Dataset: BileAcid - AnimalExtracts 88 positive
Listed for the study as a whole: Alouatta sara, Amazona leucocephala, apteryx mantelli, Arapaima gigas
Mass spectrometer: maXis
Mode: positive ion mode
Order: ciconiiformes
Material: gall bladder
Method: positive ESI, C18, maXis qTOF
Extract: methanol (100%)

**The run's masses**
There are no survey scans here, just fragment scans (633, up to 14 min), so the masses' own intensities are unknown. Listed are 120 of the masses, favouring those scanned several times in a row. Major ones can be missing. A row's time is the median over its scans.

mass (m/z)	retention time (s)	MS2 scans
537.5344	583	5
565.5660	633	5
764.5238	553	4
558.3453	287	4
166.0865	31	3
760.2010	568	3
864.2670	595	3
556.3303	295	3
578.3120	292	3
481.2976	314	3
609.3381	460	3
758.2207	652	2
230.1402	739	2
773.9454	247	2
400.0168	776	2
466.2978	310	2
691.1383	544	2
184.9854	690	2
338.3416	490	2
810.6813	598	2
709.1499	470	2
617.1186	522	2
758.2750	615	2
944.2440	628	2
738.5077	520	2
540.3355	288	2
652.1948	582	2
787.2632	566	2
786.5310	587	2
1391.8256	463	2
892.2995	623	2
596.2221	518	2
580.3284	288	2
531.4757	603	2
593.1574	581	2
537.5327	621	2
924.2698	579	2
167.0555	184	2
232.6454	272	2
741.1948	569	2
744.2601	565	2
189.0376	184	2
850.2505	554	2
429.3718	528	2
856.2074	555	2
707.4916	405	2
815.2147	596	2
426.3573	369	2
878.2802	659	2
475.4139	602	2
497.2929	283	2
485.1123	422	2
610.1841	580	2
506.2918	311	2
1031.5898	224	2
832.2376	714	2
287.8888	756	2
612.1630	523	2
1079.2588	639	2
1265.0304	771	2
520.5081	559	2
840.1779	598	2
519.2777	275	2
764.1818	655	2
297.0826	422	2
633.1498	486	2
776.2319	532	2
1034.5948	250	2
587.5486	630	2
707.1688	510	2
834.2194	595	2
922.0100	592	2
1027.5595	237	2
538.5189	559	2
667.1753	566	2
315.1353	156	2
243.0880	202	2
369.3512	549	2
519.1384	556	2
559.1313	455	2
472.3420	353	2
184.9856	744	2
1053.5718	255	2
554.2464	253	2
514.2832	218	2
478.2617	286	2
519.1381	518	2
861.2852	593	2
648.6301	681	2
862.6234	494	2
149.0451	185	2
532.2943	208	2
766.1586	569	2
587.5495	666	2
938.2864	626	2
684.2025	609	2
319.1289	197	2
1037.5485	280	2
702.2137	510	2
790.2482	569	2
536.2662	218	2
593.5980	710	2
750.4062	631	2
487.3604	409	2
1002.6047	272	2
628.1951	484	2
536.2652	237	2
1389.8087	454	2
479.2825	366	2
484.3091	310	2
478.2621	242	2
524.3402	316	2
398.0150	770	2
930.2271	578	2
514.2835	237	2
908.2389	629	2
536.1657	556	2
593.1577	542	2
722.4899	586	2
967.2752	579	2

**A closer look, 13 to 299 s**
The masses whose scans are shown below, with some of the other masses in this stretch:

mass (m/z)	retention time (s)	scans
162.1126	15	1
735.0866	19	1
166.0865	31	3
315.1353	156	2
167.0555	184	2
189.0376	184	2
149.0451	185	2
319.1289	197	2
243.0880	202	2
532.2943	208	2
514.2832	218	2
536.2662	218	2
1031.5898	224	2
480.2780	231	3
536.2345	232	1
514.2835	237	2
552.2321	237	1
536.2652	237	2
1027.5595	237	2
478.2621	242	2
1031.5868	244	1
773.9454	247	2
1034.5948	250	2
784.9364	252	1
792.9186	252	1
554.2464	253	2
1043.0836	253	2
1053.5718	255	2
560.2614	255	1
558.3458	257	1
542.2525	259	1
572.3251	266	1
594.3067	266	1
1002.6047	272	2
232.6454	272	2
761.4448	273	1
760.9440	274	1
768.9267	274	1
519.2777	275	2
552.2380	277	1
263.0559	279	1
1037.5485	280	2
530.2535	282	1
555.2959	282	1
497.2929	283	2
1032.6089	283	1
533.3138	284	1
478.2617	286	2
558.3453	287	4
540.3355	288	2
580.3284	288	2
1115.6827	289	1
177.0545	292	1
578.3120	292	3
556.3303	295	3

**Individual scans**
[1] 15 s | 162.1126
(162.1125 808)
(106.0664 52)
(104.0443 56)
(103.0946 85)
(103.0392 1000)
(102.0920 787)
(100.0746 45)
Composition C7H16NO3+; not identified further. Confidence 1.00.

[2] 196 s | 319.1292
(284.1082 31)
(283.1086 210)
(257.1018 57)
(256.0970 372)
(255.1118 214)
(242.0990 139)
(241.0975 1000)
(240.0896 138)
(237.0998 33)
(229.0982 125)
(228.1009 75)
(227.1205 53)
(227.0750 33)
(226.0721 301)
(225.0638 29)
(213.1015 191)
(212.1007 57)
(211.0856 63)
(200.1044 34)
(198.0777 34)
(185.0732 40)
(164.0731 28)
C16H19N2O5+; most likely C16H18N2O5 as [M+H]+. No structure assigned. Confidence 0.93.
Structure candidates for C16H18N2O5 [M+H]+, most likely first: 0.10 C=CC1=C(C)C(O)(C=C2NC(=O)C(CCC(=O)O)=C2C)NC1=O; 0.08 C=CC1=C(C)C(=O)NC1(O)C=C1NC(=O)C(CCC(=O)O)=C1C; 0.05 C=CC1=C(C)C(=O)NC1=CC1(O)NC(=O)C(CCC(=O)O)=C1C; 0.77 something else

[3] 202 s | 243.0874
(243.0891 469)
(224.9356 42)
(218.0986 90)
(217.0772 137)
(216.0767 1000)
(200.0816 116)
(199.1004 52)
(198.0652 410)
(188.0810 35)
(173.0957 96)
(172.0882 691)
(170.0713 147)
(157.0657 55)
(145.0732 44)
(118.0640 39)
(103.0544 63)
Neutral formula C12H10N4O2 ([M+H]+); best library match lumichrome, SMILES Cc1cc2nc3[nH]c(=O)[nH]c(=O)c3nc2cc1C.

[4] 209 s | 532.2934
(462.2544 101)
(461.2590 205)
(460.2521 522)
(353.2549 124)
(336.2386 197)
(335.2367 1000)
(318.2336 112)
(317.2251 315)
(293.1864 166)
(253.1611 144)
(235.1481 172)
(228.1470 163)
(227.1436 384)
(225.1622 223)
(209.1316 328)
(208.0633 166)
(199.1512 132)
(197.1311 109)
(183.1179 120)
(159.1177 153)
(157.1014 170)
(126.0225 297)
C26H46NO8S+; most likely C26H45NO8S as [M+H]+. No structure assigned. Confidence 0.97. Class: Steroids and steroid derivatives.
Structure candidates for C26H45NO8S [M+H]+, most likely first: 0.04 CC(CCC(=O)NCCS(=O)(=O)O)C1CCC2(O)C3C(O)CC4CC(O)CC(O)C4(C)C3CCC12C; 0.03 CC(CCC(=O)NCCS(=O)(=O)O)C1CCC2C3C(O)C(O)C4CC(O)CCC4(C)C3CC(O)C12C (in silico); 0.03 CC(CCC(=O)NCCS(=O)(=O)O)C1CCC2C3C(O)CC4CC(O)CC(O)C4(C)C3CC(O)C12C (in silico); 0.90 something else

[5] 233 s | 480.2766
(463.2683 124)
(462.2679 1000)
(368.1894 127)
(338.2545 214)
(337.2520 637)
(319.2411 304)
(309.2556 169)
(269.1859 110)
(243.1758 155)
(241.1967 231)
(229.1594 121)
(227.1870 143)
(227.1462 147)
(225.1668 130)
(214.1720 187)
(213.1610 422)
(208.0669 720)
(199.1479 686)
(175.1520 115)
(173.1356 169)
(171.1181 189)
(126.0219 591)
Composition C26H42NO5S+; not identified further. Confidence 0.98. Class: Steroids and steroid derivatives.

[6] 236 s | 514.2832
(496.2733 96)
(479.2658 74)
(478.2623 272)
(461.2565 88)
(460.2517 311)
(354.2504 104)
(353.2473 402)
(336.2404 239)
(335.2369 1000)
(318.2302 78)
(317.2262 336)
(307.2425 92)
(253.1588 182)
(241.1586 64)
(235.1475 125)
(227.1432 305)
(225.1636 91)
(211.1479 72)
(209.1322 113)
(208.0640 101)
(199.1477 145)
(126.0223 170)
Composition C26H44NO7S+; not identified further. Confidence 1.00. Class: Steroids and steroid derivatives.

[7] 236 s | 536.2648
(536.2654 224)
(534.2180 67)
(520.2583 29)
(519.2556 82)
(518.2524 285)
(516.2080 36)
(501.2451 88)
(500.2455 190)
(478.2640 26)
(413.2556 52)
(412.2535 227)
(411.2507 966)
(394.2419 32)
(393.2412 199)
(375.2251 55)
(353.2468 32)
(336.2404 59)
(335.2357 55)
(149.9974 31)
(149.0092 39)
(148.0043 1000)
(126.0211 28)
Composition C26H43NNaO7S+; not identified further. Confidence 0.99. Class: Steroids and steroid derivatives.

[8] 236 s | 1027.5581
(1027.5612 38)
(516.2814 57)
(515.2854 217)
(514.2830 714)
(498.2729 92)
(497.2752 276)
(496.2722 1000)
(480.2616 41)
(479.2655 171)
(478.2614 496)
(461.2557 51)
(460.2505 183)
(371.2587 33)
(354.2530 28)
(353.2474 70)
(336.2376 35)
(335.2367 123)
Composition C52H87N2O14S2+; not identified further. Confidence 0.99. Class: Steroids and steroid derivatives.

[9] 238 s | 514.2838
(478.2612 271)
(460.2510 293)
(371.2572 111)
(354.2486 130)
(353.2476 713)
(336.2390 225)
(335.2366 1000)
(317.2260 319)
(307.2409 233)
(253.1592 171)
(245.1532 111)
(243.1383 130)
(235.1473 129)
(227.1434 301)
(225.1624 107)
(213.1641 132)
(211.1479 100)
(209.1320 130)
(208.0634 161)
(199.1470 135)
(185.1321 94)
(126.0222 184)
Composition C26H44NO7S+; not identified further. Confidence 1.00. Class: Steroids and steroid derivatives.

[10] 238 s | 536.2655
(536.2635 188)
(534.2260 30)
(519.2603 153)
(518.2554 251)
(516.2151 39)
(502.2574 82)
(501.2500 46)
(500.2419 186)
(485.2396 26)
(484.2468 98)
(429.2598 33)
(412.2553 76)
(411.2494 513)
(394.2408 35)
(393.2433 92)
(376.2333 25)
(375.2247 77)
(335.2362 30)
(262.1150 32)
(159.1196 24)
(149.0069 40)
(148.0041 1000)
Level 3: C26H43NO7S | [M+Na]+ | CC(CCC(=O)NCCS(=O)(=O)O)C1CCC2C3C(O)CC4CC(=O)CCC4(C)C3CC(O)C12C or isomer

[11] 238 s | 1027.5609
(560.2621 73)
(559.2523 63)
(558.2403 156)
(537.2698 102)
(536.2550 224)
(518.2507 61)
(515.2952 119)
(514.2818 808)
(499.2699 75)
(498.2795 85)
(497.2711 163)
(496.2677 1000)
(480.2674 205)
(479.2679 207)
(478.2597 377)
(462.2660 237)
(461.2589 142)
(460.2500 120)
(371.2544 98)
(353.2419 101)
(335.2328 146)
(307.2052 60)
Appears at about the same time as scan 10, and the two masses fit one molecule, C26H43NO7S, as [M+Na]+ there and [2M+H]+ here. The ion is then C52H87N2O14S2+.

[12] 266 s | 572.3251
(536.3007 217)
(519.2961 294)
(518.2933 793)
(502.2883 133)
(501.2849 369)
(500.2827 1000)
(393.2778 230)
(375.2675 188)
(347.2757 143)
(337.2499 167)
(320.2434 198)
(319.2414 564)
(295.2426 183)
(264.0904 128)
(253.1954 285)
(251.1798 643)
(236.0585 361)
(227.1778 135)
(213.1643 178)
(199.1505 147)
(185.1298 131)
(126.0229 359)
Composition C29H50NO8S+; not identified further. Confidence 0.98. Class: Steroids and steroid derivatives.

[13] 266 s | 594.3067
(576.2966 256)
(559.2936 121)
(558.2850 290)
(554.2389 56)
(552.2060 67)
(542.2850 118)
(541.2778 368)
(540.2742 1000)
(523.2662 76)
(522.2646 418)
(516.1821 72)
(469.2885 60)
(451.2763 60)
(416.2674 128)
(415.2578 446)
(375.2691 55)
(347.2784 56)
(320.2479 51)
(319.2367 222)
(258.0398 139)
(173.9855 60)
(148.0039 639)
C29H49NNaO8S+; most likely C29H49NO8S as [M+Na]+. No structure assigned. Confidence 0.96.
Structure candidates for C29H49NO8S [M+Na]+, most likely first: 0.11 CC(C(=O)CCC(C)C1CCC2C3C(O)CC4CC(O)CCC4(C)C3CC(O)C12C)C(=O)NCCS(=O)(=O)O (in silico); 0.89 something else

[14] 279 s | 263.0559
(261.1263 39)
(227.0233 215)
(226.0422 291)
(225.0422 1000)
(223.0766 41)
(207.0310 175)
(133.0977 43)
Likely siloxane background ion. Confidence 0.95.

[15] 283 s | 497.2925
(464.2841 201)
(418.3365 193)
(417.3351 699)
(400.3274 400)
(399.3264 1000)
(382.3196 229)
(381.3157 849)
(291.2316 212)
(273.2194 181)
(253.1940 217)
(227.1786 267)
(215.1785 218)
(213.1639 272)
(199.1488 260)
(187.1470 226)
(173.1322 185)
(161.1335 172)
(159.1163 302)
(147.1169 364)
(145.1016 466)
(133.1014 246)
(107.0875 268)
C27H48O8S, seen as [M+H-2H2O]+. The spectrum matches CARP toxin, CC(CCCC(CO)COS(=O)(=O)O)C1CCC2C3C(O)CC4CC(O)CCC4(C)C3CC(O)C12C (MSI level 2). Could also be CC(CCCC(C)(O)COS(=O)(=O)O)C1CCC2C3C(O)CC4CC(O)CCC4(C)C3CC(O)C12C. (Lipids and lipid-like molecules > Steroids and steroid derivatives)

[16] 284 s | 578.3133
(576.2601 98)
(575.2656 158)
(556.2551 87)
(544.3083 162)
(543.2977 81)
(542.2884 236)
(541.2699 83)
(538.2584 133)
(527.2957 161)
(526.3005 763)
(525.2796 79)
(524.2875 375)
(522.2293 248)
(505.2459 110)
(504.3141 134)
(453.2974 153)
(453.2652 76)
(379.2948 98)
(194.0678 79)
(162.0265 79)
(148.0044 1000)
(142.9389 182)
Best ion formula, uncertain: C29H49NNaO7S+. This scan alone may not settle the call.

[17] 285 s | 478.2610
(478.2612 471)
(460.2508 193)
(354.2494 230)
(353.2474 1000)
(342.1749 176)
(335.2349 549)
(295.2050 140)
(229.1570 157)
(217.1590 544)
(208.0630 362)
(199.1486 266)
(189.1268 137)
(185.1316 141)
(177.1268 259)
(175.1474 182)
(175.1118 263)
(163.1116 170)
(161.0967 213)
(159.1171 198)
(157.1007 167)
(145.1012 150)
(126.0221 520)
C26H40NO5S+; most likely C26H39NO5S as [M+H]+. No structure assigned. Confidence 0.92. Class: Steroids and steroid derivatives.
Structure candidates, most likely first: 0.17 CC(CCC(=O)NCCS(=O)(=O)O)C1CCC2C3C=CC4=CC(=O)CCC4(C)C3CCC12C as [M+H]+ (in silico); 0.06 CC(CCC(=O)NCCS(=O)(=O)O)C1CCC2C3C(O)CC4=CC(=O)CCC4(C)C3CCC12C as [M+H-H2O]+; 0.77 something else

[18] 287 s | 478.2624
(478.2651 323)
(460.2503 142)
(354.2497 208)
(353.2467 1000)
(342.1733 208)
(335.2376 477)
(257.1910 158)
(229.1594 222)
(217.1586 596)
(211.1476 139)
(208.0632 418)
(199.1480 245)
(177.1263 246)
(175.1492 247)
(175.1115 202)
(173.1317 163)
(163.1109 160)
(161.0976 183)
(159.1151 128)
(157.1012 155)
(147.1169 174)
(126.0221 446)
C26H40NO5S+; most likely C26H39NO5S as [M+H]+. No structure assigned. Confidence 0.91. Class: Steroids and steroid derivatives.
Structure candidates, most likely first: 0.17 CC(CCC(=O)NCCS(=O)(=O)O)C1CCC2C3C=CC4=CC(=O)CCC4(C)C3CCC12C as [M+H]+ (in silico); 0.06 CC(CCC(=O)NCCS(=O)(=O)O)C1CCC2C3C(O)CC4=CC(=O)CCC4(C)C3CCC12C as [M+H-H2O]+; 0.77 something else

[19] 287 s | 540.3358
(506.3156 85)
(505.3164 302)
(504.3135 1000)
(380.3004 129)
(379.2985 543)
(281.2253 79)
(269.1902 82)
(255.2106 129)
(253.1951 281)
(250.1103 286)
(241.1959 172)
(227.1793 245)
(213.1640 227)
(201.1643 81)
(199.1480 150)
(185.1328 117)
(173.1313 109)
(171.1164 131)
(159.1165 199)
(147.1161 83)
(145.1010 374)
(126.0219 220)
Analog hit: (((3a,7a,14a)-3,7,14-trihydroxy-24-oxocholan-24-yl)amino)ethanesulfonic acid | CC(CCC(=O)NCCS(=O)(=O)O)C1CCC2(O)C3C(O)CC4CC(O)CCC4(C)C3CCC12C | [M+H-H2O]+ | delta +42.0470 | +C3H6. Ion formula C29H50NO6S+. The link is tentative.

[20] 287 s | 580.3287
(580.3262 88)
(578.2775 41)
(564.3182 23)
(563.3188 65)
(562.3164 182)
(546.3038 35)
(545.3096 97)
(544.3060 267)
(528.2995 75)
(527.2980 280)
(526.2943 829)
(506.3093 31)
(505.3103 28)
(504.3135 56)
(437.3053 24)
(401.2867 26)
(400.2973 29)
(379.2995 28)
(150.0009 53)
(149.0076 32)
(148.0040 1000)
Level 3: related to the [M+Na]+ ion of (((3a,7a,14a)-3,7,14-trihydroxy-24-oxocholan-24-yl)amino)ethanesulfonic acid, CC(CCC(=O)NCCS(=O)(=O)O)C1CCC2(O)C3C(O)CC4CC(O)CCC4(C)C3CCC12C, with +C3H6 (+42.0470 Da). Likely C29H51NO7S, observed as [M+Na]+. The scaffold is a hypothesis.

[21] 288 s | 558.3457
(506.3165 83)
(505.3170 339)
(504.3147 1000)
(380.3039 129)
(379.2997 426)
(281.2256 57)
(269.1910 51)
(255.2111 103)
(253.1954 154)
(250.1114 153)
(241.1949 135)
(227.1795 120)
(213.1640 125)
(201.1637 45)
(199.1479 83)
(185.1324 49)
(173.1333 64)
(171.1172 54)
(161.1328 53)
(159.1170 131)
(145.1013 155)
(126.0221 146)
Elutes with scan 20, and together they fit one molecule, C29H51NO7S, as [M+Na]+ there and [M+H]+ here. So this ion is probably C29H52NO7S+.

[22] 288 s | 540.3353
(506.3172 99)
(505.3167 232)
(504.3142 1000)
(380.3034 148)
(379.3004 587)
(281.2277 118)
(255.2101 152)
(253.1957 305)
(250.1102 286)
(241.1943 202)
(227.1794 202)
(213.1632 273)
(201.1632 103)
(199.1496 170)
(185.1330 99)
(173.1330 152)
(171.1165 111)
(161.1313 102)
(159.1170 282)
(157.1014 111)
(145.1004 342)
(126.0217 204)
Composition C29H50NO6S+; not identified further. Confidence 0.99. Class: Steroids and steroid derivatives.

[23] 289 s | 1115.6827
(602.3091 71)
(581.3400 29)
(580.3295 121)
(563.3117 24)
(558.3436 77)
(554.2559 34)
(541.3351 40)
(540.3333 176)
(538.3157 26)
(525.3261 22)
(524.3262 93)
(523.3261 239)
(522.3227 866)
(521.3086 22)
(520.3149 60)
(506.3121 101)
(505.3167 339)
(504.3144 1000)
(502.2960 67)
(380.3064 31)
Composition C58H103N2O14S2+; not identified further. Confidence 0.93. Class: Steroids and steroid derivatives.

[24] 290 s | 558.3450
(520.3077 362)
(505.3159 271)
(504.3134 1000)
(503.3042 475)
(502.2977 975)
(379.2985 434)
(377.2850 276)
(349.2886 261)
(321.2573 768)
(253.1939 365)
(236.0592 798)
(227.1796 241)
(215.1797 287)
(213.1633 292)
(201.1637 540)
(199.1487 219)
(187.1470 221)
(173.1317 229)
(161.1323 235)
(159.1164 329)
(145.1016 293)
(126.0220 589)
Appears at about the same time as scan 20, and together they fit one molecule, C29H51NO7S, as [M+Na]+ there and [M+H]+ here. The ion is then C29H52NO7S+.

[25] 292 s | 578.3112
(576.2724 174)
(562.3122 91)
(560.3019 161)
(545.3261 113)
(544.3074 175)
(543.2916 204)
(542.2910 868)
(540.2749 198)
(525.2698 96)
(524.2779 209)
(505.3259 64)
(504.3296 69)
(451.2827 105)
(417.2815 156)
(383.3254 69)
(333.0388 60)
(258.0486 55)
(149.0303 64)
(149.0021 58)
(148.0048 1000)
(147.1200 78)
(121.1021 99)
C29H49NNaO7S+; most likely C29H49NO7S as [M+Na]+. No structure assigned. Confidence 0.91. Class: Steroids and steroid derivatives.

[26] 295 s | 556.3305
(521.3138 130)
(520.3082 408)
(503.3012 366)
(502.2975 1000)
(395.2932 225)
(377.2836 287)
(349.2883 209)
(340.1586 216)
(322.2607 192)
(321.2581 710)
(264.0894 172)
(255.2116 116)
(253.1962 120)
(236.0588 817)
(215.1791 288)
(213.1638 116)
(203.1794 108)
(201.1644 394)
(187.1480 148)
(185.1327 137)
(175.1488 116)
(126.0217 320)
Elutes with scan 25, and the two masses fit one molecule, C29H49NO7S, as [M+Na]+ there and [M+H]+ here. So this ion is probably C29H50NO7S+.

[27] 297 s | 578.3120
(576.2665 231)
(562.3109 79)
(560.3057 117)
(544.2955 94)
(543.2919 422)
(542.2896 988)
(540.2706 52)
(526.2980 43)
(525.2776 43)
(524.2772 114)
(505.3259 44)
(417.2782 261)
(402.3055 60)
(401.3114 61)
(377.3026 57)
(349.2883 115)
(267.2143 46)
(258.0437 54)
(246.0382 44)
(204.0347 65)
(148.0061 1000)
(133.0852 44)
C29H49NNaO7S+; most likely C29H49NO7S as [M+Na]+. No structure assigned. Confidence 0.95. Class: Steroids and steroid derivatives.

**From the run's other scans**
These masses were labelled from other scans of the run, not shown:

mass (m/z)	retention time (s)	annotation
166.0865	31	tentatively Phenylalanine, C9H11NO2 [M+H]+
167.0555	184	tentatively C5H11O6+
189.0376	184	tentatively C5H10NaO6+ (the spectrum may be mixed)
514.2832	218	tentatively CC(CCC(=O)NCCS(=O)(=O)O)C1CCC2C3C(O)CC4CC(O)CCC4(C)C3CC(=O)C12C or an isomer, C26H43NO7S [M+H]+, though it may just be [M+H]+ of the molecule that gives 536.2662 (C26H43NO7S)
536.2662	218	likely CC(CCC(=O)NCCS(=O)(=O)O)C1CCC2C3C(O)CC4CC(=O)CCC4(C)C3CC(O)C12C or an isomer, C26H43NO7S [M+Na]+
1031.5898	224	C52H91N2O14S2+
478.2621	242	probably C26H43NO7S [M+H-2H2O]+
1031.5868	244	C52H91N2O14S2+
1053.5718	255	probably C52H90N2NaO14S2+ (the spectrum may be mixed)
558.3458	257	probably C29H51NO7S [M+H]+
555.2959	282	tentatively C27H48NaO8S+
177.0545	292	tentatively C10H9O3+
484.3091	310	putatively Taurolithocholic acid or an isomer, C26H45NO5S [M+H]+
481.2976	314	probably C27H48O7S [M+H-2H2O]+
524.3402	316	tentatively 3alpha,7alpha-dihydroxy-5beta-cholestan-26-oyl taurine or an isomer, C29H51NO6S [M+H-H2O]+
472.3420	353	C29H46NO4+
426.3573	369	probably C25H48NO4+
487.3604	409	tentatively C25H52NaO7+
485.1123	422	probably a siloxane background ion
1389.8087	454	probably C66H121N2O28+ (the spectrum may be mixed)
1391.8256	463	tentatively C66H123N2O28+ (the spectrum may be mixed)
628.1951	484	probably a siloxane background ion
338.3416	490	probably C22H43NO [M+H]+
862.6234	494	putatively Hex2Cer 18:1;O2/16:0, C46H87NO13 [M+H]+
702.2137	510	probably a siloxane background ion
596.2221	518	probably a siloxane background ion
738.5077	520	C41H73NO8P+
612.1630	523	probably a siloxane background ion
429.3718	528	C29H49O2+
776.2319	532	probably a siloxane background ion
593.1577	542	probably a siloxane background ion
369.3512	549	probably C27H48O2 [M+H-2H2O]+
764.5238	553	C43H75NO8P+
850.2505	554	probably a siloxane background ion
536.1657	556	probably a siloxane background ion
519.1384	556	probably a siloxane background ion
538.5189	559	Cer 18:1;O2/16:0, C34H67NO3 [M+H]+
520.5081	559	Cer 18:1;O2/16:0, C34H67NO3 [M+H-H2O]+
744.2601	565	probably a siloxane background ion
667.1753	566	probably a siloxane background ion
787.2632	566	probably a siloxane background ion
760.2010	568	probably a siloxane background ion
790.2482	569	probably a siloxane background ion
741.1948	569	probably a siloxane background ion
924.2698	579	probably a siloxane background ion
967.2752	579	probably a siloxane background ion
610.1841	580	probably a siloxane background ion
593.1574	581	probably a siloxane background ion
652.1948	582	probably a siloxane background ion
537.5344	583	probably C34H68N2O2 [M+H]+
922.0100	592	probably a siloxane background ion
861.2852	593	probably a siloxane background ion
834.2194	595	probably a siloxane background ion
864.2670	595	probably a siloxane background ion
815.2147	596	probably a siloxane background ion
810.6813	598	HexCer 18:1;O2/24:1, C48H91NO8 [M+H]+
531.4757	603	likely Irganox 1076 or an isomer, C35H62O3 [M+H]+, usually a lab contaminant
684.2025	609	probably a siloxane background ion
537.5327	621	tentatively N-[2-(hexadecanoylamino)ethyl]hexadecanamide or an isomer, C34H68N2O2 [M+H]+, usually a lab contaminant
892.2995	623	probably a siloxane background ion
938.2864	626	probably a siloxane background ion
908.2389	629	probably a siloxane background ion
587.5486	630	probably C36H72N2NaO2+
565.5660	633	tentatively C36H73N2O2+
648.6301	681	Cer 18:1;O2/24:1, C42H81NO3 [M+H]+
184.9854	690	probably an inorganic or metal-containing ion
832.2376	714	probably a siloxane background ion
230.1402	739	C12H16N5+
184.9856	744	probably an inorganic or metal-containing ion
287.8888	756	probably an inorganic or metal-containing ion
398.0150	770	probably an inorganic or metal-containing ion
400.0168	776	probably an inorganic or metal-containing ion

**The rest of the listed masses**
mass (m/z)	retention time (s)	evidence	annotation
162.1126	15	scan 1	C7H16NO3+
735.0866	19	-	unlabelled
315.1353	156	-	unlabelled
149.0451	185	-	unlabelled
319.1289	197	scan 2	probably C16H18N2O5 [M+H]+
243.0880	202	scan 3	putatively lumichrome, C12H10N4O2 [M+H]+
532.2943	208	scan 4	probably C26H45NO8S [M+H]+
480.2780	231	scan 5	C26H42NO5S+
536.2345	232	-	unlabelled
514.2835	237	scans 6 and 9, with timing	probably [M+H]+ of the molecule that gives 536.2652 (C26H43NO7S)
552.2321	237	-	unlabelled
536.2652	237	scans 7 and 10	tentatively CC(CCC(=O)NCCS(=O)(=O)O)C1CCC2C3C(O)CC4CC(=O)CCC4(C)C3CC(O)C12C or an isomer, C26H43NO7S [M+Na]+
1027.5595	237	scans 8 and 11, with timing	probably [2M+H]+ of the molecule that gives 536.2652 (C26H43NO7S)
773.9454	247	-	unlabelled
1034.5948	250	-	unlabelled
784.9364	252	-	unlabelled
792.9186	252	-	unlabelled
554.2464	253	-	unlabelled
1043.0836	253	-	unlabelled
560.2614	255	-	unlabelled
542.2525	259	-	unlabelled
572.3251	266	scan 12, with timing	probably [M+H]+ of the molecule that gives 594.3067 (C29H49NO8S)
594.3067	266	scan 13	probably C29H49NO8S [M+Na]+
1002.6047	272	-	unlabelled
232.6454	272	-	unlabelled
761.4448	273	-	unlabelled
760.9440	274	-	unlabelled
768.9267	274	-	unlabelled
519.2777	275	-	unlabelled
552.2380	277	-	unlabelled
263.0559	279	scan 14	probably a siloxane background ion
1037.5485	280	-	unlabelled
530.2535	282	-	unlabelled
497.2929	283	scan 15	putatively CARP toxin or an isomer, C27H48O8S [M+H-2H2O]+
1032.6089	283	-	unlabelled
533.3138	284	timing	probably [M+H]+ of the molecule that gives 497.2929 (putatively CARP toxin or an isomer)
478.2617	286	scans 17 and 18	probably C26H39NO5S [M+H]+
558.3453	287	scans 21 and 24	probably C29H51NO7S [M+H]+
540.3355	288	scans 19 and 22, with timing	probably [M+H-H2O]+ of the molecule that gives 558.3453 (C29H51NO7S)
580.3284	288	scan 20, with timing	probably [M+Na]+ of the molecule that gives 558.3453 (C29H51NO7S)
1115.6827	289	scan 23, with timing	probably [2M+H]+ of the molecule that gives 558.3453 (C29H51NO7S)
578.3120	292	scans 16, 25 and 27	probably C29H49NO7S [M+Na]+
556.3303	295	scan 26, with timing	probably [M+H]+ of the molecule that gives 578.3120 (C29H49NO7S)
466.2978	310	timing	probably [M+H-H2O]+ of the molecule that gives 484.3091 (putatively Taurolithocholic acid or an isomer)
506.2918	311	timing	probably [M+Na]+ of the molecule that gives 484.3091 (putatively Taurolithocholic acid or an isomer)
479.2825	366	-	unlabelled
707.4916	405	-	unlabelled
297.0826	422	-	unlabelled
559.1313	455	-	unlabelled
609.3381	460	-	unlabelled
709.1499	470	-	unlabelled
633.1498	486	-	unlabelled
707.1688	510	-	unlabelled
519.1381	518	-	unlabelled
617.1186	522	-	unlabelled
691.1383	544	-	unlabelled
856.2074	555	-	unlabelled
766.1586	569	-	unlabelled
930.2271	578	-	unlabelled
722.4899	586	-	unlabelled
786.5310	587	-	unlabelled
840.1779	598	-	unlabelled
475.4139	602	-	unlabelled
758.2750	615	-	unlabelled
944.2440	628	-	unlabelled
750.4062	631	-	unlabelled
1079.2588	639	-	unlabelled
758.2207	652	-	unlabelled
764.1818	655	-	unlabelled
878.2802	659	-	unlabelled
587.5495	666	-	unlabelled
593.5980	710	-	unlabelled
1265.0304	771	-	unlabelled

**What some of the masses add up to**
- At 237 s, 3 masses probably come from one molecule, tentatively CC(CCC(=O)NCCS(=O)(=O)O)C1CCC2C3C(O)CC4CC(=O)CCC4(C)C3CC(O)C12C or an isomer (C26H43NO7S): 536.2652 [M+Na]+, 514.2835 [M+H]+ and 1027.5595 [2M+H]+.
- At 266 s, 2 masses probably come from one molecule, C29H49NO8S: 594.3067 [M+Na]+ and 572.3251 [M+H]+.
- At 283 s, 2 masses probably come from one molecule, putatively CARP toxin or an isomer (C27H48O8S): 497.2929 [M+H-2H2O]+ and 533.3138 [M+H]+.
- At 287 s, 4 masses probably come from one molecule, C29H51NO7S: 558.3453 [M+H]+, 580.3284 [M+Na]+, 540.3355 [M+H-H2O]+ and 1115.6827 [2M+H]+.
- At 292 s, 2 masses probably come from one molecule, C29H49NO7S: 578.3120 [M+Na]+ and 556.3303 [M+H]+.
- At 310 s, 3 masses probably come from one molecule, putatively Taurolithocholic acid or an isomer (C26H45NO5S): 484.3091 [M+H]+, 506.2918 [M+Na]+ and 466.2978 [M+H-H2O]+.